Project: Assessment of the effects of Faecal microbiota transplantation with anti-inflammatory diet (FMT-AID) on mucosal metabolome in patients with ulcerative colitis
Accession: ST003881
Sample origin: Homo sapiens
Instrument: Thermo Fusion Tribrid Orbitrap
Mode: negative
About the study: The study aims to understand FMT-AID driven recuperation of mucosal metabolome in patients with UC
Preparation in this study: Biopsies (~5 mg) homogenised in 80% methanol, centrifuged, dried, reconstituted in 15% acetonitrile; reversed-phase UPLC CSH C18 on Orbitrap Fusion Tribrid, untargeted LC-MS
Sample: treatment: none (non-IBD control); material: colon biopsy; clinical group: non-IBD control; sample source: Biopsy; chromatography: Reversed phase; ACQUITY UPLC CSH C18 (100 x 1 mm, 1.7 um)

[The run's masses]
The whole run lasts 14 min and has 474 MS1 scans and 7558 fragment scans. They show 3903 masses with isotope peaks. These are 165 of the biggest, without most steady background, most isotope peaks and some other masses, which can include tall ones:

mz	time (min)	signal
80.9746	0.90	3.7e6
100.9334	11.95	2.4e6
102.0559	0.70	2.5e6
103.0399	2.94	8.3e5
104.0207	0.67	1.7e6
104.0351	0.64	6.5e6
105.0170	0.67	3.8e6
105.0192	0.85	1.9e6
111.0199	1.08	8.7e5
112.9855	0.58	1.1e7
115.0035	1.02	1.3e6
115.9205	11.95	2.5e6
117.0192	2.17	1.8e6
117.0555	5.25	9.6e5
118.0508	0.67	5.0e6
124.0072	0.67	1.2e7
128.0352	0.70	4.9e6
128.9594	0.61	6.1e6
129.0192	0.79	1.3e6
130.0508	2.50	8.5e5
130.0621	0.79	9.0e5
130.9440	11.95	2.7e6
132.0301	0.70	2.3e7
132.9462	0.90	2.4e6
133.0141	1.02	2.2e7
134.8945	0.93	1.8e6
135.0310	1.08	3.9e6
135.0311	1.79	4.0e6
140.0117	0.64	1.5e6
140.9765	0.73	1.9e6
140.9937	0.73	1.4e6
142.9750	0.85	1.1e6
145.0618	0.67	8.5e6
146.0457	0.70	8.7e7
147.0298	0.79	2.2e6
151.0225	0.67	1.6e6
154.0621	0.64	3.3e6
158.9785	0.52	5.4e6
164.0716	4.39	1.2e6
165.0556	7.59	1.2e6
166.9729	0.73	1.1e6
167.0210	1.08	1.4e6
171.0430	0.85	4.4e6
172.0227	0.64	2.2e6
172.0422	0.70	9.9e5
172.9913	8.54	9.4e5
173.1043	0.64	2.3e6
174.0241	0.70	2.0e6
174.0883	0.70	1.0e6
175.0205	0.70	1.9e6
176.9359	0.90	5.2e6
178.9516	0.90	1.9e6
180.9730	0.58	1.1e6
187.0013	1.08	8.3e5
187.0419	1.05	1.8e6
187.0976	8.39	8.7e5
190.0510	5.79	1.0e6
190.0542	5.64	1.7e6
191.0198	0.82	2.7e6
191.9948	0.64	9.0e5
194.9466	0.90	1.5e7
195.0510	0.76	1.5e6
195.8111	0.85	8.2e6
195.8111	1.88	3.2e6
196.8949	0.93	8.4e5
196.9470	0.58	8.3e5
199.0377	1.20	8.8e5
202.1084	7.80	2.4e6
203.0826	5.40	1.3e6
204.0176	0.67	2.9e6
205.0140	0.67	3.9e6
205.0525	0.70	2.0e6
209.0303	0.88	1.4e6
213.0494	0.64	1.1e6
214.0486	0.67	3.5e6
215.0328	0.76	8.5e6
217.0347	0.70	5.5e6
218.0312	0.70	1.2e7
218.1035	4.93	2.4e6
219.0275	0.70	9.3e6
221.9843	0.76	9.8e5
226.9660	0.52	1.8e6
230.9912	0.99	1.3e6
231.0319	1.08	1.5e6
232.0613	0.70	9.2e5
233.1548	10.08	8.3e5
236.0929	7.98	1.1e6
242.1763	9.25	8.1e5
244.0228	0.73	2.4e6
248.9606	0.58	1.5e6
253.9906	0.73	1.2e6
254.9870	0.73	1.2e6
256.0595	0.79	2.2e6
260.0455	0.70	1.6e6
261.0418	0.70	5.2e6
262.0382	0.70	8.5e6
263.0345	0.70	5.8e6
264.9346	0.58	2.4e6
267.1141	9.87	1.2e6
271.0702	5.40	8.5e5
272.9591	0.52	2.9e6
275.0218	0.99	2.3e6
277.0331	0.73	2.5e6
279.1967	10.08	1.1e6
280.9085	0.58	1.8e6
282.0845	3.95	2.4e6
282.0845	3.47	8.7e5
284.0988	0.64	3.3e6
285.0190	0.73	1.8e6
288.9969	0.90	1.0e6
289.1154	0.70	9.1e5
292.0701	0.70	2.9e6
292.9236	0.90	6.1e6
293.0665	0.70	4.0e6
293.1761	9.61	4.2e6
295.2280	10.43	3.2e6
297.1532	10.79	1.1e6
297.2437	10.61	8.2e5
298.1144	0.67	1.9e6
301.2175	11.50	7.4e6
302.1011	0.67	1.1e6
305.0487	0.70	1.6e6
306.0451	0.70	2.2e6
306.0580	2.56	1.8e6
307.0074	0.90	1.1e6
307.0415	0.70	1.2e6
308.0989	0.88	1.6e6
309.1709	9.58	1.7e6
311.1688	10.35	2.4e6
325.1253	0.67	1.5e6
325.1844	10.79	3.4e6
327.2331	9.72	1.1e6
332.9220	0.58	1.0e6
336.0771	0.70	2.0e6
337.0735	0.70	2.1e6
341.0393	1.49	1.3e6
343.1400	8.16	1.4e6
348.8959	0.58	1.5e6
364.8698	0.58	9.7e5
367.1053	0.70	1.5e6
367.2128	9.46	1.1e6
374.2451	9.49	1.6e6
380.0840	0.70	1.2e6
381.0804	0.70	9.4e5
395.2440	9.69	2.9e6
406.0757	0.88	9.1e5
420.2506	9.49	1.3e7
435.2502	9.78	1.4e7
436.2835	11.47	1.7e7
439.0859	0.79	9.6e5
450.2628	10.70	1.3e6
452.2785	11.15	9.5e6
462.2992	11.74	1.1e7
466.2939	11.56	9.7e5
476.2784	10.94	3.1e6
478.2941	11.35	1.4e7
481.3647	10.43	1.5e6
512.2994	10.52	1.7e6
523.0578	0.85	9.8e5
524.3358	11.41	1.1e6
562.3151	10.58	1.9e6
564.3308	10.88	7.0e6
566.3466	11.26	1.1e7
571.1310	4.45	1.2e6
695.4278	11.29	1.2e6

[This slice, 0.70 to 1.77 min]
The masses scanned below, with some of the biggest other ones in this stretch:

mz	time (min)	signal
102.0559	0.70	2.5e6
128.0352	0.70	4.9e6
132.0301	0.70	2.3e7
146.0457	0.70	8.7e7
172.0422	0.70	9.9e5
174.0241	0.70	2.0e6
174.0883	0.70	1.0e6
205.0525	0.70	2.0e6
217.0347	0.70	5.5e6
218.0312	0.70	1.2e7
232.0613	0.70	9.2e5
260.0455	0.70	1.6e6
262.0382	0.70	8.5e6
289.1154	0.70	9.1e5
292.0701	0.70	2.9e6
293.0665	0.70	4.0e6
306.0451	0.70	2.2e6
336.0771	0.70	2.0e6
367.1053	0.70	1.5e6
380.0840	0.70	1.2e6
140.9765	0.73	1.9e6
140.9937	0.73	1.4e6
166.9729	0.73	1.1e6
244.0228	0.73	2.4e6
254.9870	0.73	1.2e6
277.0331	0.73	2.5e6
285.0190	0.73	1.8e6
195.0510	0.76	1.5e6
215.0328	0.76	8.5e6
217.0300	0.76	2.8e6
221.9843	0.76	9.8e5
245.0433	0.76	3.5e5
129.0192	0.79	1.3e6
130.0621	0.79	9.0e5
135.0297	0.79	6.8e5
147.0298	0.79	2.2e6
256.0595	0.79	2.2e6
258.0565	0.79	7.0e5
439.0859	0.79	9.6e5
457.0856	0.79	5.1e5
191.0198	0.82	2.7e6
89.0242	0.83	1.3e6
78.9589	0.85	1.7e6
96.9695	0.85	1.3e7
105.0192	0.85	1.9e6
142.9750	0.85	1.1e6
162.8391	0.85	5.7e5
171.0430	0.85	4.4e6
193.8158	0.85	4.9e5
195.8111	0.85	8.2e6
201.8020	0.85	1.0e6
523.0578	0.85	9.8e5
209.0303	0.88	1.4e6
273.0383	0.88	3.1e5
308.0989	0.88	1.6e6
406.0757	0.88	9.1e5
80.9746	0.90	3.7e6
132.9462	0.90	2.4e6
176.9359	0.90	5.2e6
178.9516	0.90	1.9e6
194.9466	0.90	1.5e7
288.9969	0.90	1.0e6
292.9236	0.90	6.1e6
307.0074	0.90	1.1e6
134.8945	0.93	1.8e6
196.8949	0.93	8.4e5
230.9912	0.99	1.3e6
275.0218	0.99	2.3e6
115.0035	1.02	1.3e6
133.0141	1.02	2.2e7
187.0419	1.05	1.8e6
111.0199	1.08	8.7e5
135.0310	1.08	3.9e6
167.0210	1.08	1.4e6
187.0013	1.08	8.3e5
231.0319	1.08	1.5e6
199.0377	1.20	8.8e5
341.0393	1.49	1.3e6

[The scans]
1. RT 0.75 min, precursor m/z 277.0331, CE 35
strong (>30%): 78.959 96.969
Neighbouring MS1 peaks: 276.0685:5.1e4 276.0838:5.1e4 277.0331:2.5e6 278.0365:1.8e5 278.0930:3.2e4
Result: Ion C6H14O10P-, likely [M-H]- of C6H15O10P; structure open. Likely class: Organic phosphoric acids and derivatives.
Ranked candidates:
  O=P(O)(O)OC(O)C(O)C(O)C(O)C(O)CO as [M-H]- (0.29)
  Xylitol 5-phosphate, O=P(O)(O)OCC(O)C(O)C(O)CO as [M+HCOO]- (0.16)
  O=P(O)(O)OCC(O)C(O)C(O)C(O)C(O)O as [M-H]- (in silico) (0.03)
  not listed (0.52)
Peak formulas, by exact mass:
  96.969: H2O4P-
  78.959: O3P-

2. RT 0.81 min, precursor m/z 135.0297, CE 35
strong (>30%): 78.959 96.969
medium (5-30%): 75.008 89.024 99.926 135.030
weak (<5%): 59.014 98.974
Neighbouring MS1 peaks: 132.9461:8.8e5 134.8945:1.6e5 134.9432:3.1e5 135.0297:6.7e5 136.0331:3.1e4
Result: Best ion formula, uncertain: C4H7O5-. Some main peaks are unassigned, so the spectrum may be mixed.

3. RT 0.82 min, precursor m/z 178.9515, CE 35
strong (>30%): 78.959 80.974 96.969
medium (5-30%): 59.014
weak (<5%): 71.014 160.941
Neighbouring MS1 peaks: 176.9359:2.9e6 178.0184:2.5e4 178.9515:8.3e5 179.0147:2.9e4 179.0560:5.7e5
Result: Likely inorganic or metal-containing ion.

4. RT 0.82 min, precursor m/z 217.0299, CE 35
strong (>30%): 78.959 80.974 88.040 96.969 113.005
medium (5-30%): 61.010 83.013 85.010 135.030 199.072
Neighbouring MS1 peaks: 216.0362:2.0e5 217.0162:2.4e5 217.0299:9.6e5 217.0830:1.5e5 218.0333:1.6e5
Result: Ion C5H12O7P-, likely [M-H]- of C5H13O7P; structure open. The selected precursor is its M+2 isotope peak.

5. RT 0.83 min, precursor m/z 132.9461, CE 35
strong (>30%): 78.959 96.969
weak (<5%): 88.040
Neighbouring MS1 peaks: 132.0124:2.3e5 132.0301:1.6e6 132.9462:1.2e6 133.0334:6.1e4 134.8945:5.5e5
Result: Likely inorganic or metal-containing ion. A better scan would help confirm this.

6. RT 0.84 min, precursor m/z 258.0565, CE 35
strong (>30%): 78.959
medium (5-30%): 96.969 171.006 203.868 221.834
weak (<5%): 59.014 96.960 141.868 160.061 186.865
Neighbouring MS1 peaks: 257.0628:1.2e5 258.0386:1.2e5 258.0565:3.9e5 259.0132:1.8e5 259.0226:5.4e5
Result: [M+Cl]- of C8H15NO6; a weak lead is N-acetylglucosamine, CC(=O)NC1C(O)OC(CO)C(O)C1O or something close to it. The selected precursor is its M+2 isotope peak.

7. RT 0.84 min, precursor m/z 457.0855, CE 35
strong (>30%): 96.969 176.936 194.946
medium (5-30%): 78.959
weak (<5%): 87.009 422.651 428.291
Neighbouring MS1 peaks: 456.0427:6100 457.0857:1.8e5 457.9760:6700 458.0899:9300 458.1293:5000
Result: Likely inorganic or metal-containing ion.

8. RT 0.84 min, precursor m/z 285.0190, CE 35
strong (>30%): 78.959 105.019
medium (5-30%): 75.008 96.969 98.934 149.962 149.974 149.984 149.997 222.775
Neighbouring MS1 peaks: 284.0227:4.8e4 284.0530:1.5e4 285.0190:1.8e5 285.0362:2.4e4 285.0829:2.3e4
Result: Likely inorganic or metal-containing ion.

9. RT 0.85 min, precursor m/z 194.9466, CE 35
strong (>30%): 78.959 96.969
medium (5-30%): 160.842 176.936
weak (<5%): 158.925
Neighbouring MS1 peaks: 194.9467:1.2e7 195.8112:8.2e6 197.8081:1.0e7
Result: Likely inorganic or metal-containing ion.

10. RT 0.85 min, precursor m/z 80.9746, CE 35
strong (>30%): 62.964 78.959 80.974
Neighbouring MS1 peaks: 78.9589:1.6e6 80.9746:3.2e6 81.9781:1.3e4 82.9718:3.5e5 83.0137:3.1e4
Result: Composition H2O3P-; not identified further. May be an in-source fragment.

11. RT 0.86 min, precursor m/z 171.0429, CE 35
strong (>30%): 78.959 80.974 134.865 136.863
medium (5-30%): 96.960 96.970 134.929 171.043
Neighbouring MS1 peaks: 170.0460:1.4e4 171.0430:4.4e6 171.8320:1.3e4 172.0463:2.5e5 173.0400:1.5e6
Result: Likely inorganic or metal-containing ion.

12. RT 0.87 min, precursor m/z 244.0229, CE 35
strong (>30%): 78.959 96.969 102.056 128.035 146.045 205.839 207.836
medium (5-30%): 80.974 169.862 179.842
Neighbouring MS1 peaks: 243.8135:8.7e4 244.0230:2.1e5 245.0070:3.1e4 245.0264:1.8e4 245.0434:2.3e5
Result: Ion C5H11NO8P-, likely [M-H]- of C5H12NO8P; structure open.
Peak formulas, by exact mass:
  146.045: C5H8NO4- (loss of H3PO4)
  128.035: C5H6NO3-
  102.056: C4H8NO2-
  96.969: H2O4P-
  80.974: H2O3P-
  78.959: O3P-

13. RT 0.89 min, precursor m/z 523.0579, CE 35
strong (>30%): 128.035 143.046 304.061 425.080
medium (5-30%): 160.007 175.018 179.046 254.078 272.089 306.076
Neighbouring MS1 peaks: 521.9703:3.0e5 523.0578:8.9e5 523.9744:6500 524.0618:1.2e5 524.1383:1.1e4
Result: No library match. No confident formula. Precursor loses H3PO4 to 425.080.

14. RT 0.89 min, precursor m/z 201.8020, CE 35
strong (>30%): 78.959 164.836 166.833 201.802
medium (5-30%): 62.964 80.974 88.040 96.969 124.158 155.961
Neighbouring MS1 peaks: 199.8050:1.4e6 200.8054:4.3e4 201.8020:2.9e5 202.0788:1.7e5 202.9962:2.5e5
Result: Likely inorganic or metal-containing ion.

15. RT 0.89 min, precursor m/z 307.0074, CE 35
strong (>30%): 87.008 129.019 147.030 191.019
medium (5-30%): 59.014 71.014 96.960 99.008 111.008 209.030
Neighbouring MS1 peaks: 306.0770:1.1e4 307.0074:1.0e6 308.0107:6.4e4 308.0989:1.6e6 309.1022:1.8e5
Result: Composition C6H12O12P-; not identified further. This ion alone may not settle the call.
Peak formulas, by exact mass:
  209.030: C6H9O8- (loss of H3PO4)
  147.030: C5H7O5-
  129.019: C5H5O4-
  111.008: C5H3O3-
  99.008: C4H3O3-
  87.008: C3H3O3-
  71.014: C3H3O2-
  59.014: C2H3O2-

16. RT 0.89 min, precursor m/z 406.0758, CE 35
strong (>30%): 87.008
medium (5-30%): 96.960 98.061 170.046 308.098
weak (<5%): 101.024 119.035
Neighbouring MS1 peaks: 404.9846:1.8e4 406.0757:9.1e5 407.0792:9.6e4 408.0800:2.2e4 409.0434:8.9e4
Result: Formula C11H22NO13P ([M-H]-), rings plus double bonds: 2. No structure assigned.
Peak formulas, by exact mass:
  308.098: C11H18NO9- (loss of H3PO4)
  170.046: C7H8NO4-
  119.035: C4H7O4-
  98.061: C5H8NO-
  87.008: C3H3O3-

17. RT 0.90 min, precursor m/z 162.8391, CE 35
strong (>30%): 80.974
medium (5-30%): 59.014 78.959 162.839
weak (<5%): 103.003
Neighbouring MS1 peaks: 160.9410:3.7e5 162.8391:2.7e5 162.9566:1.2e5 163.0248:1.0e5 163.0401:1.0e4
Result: Likely inorganic or metal-containing ion.

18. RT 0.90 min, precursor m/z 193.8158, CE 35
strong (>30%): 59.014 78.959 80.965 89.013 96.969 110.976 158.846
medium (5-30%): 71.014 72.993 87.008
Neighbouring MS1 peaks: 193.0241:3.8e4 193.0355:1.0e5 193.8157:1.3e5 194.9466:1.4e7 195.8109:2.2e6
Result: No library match. No confident formula.

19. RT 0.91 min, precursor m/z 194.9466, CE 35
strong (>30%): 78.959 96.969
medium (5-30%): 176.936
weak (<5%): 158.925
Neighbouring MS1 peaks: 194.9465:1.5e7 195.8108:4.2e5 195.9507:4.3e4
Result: Likely inorganic or metal-containing ion.

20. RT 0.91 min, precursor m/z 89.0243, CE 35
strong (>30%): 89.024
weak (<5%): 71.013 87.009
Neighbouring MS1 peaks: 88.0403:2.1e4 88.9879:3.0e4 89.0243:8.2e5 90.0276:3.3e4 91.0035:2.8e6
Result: Ion C3H5O3-, likely [M-H]- of C3H6O3; structure open. A better scan would help confirm this.
Peak formulas, by exact mass:
  89.024: C3H5O3- (precursor)
  71.013: C3H3O2- (loss of H2O)

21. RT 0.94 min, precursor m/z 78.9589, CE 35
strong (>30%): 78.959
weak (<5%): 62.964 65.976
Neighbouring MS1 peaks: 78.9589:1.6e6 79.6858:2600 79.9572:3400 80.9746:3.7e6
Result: Composition O3P-; not identified further. May be an in-source fragment.

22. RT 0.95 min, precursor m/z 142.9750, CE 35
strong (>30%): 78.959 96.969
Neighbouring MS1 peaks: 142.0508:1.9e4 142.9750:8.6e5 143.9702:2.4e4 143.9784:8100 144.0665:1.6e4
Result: Best ion formula, uncertain: CH4O6P-.
Peak formulas, by exact mass:
  96.969: H2O4P- (loss of CH2O2)
  78.959: O3P- (loss of CH2O2 + H2O)

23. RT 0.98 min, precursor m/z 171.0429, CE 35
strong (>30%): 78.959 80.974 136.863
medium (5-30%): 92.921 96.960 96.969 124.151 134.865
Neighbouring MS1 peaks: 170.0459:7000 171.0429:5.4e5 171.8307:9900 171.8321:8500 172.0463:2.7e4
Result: Likely inorganic or metal-containing ion.

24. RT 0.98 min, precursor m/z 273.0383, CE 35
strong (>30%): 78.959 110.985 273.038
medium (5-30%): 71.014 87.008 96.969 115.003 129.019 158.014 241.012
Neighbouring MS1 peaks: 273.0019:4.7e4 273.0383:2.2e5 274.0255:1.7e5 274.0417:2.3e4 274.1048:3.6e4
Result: Ion C7H14O9P-, likely [M-H]- of C7H15O9P; structure open.
Ranked candidates for C7H15O9P [M-H]-:
  COP(=O)(O)OC1C(O)C(O)C(O)C(O)C1O (0.41)
  COP(=O)(O)OCC1OC(O)C(O)C(O)C1O (0.12)
  COP(=O)(O)OC1OC(CO)C(O)C(O)C1O (0.07)
  COC1OC(COP(=O)(O)O)C(O)C(O)C1O (0.04)
  not listed (0.36)
Peak formulas, by exact mass:
  273.038: C7H14O9P- (precursor)
  241.012: C6H10O8P- (loss of CH4O)
  158.014: C6H7O3P-•
  129.019: C5H5O4-
  115.003: C4H3O4-
  110.985: CH4O4P-
  96.969: H2O4P-
  87.008: C3H3O3-
  78.959: O3P-
  71.014: C3H3O2-

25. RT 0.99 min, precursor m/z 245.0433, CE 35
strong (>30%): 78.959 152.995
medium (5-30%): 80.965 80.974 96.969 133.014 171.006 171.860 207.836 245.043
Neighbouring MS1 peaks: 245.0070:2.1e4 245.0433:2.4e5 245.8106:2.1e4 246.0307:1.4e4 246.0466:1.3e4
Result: Composition C6H14O8P-; not identified further.
Peak formulas, by exact mass:
  245.043: C6H14O8P- (precursor)
  171.006: C3H8O6P- (loss of C3H6O2)
  152.995: C3H6O5P- (loss of C3H8O3)
  133.014: C4H5O5-
  96.969: H2O4P-
  80.974: H2O3P-
  78.959: O3P-

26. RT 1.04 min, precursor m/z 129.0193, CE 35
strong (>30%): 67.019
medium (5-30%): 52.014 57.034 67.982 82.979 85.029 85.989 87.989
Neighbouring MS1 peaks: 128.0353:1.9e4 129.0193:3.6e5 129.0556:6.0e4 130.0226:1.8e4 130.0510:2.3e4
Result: Composition C5H5O4-; not identified further. A better scan would help confirm this.
Peak formulas, by exact mass:
  85.029: C4H5O2- (loss of CO2)
  67.019: C4H3O- (loss of CH2O3)
  57.034: C3H5O- (loss of C2O3)

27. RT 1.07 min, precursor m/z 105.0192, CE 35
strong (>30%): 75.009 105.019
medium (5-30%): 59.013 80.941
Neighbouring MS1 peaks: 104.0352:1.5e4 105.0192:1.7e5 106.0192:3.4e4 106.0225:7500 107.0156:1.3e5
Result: Best ion formula, uncertain: C3H5O4-.
Peak formulas, by exact mass:
  105.019: C3H5O4- (precursor)
  75.009: C2H3O3- (loss of CH2O)
  59.013: C2H3O2- (loss of CH2O2)

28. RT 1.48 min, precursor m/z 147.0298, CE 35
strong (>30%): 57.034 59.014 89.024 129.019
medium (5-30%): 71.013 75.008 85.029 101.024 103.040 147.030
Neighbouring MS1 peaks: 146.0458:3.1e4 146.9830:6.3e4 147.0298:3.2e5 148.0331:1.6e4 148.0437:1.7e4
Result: Composition C5H7O5-; not identified further.
Peak formulas, by exact mass:
  147.030: C5H7O5- (precursor)
  129.019: C5H5O4- (loss of H2O)
  103.040: C4H7O3- (loss of CO2)
  101.024: C4H5O3- (loss of CH2O2)
  89.024: C3H5O3- (loss of C2H2O2)
  85.029: C4H5O2- (loss of CH2O3)
  75.008: C2H3O3- (loss of C3H4O2)
  71.013: C3H3O2- (loss of C2H4O3)
  59.014: C2H3O2- (loss of C3H4O3)
  57.034: C3H5O- (loss of C2H2O4)

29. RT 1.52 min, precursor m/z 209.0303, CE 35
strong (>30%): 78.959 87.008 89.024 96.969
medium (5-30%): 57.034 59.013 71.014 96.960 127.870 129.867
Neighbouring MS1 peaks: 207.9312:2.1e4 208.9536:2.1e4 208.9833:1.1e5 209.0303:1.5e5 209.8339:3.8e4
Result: This mass peaks at the same time as that of scan 15, whose fragments include this mass, so it may be a piece broken off in the ion source. Going by this scan only: Ion C6H9O8-, likely [M-H]- of C6H10O8; structure open.
Ranked candidates for C6H10O8 [M-H]-:
  2-hydroxy-2-(1,2,3-trihydroxypropyl)propanedioic acid, O=C(O)C(O)(C(=O)O)C(O)C(O)CO (0.08)
  O=C(O)C(=O)C(O)C(O)C(O)C(O)O (in silico) (0.05)
  not listed (0.87)
Peak formulas, by exact mass:
  89.024: C3H5O3-
  87.008: C3H3O3-
  71.014: C3H3O2-
  59.013: C2H3O2-
  57.034: C3H5O-

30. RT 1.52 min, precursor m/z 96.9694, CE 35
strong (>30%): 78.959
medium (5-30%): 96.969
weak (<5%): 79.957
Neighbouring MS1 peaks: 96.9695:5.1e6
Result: Composition H2O4P-; not identified further. May be an in-source fragment.
Peak formulas, by exact mass:
  96.969: H2O4P- (precursor)
  78.959: O3P- (loss of H2O)

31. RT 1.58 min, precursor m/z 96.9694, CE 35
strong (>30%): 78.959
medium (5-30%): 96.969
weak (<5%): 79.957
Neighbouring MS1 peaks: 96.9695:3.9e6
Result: Composition H2O4P-; not identified further. May be an in-source fragment.
Peak formulas, by exact mass:
  96.969: H2O4P- (precursor)
  78.959: O3P- (loss of H2O)

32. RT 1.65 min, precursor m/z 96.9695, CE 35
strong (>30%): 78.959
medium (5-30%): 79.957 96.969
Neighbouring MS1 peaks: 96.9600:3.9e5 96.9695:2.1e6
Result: Composition H2O4P-; not identified further. May be an in-source fragment.
Peak formulas, by exact mass:
  96.969: H2O4P- (precursor)
  78.959: O3P- (loss of H2O)

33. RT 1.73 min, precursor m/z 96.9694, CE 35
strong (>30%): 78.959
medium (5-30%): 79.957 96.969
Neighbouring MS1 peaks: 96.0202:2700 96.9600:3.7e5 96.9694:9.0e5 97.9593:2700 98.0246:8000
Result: Composition H2O4P-; not identified further. May be an in-source fragment.
Peak formulas, by exact mass:
  96.969: H2O4P- (precursor)
  78.959: O3P- (loss of H2O)

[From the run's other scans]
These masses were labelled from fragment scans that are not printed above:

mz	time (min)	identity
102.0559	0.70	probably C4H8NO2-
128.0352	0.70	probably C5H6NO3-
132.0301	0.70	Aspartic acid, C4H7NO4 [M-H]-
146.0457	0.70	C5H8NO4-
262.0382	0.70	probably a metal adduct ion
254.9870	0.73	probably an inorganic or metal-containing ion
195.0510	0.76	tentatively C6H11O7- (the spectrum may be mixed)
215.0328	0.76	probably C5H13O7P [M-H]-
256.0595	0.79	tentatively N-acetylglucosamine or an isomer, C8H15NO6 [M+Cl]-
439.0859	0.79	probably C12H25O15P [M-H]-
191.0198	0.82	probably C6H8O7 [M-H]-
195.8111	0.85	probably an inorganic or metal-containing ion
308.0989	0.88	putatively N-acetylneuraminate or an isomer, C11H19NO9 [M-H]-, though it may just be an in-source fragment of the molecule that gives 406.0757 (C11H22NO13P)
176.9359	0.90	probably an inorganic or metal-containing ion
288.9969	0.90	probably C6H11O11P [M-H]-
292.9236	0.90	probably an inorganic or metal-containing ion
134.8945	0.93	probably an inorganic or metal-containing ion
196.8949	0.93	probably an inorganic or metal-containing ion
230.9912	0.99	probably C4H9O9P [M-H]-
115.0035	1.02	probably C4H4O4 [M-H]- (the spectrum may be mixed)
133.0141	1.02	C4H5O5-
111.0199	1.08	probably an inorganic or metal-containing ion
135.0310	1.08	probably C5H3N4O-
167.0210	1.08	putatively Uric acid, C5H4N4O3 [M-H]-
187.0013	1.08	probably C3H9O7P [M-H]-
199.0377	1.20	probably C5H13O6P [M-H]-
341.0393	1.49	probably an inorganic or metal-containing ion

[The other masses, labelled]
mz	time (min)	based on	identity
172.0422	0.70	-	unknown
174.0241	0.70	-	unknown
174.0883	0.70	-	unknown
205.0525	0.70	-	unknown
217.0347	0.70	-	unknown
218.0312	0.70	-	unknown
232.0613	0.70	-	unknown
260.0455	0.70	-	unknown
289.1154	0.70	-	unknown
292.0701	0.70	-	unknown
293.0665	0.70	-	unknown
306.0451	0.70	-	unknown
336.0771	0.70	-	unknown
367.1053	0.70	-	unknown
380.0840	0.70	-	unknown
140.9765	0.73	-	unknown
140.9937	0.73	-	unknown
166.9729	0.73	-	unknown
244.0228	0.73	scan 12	probably C5H12NO8P [M-H]-
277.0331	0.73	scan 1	probably C6H15O10P [M-H]-
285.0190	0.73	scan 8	probably an inorganic or metal-containing ion
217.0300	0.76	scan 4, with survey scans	probably an isotope peak of 215.0328
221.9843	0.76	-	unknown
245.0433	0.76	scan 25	C6H14O8P-
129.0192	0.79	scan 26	probably C5H5O4-
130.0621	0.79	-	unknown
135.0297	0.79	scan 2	tentatively C4H7O5- (the spectrum may be mixed)
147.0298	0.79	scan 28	C5H7O5-
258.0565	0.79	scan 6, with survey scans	probably an isotope peak of 256.0595
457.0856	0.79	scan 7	probably an inorganic or metal-containing ion
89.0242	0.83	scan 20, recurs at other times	probably C3H6O3 [M-H]- (perhaps background, or a peak's tail)
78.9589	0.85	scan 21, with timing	O3P-, probably an in-source fragment of the molecule that gives 96.9695 (H2O4P-)
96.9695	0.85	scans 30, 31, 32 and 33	probably H2O4P-
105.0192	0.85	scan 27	tentatively C3H5O4-
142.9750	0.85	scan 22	tentatively CH4O6P-
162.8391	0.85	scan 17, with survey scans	probably an isotope peak of 160.8420
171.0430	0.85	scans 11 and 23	probably an inorganic or metal-containing ion
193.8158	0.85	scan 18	unknown
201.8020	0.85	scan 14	probably an inorganic or metal-containing ion
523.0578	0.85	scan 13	unknown
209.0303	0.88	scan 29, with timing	C6H9O8-, probably an in-source fragment of the molecule that gives 307.0074 (C6H12O12P-)
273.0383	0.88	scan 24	probably C7H15O9P [M-H]-
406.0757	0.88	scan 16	probably C11H22NO13P [M-H]-
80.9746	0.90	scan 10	probably H2O3P-
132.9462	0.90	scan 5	probably an inorganic or metal-containing ion
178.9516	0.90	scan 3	probably an inorganic or metal-containing ion
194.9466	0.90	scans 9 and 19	probably an inorganic or metal-containing ion
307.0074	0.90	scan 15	probably C6H12O12P-
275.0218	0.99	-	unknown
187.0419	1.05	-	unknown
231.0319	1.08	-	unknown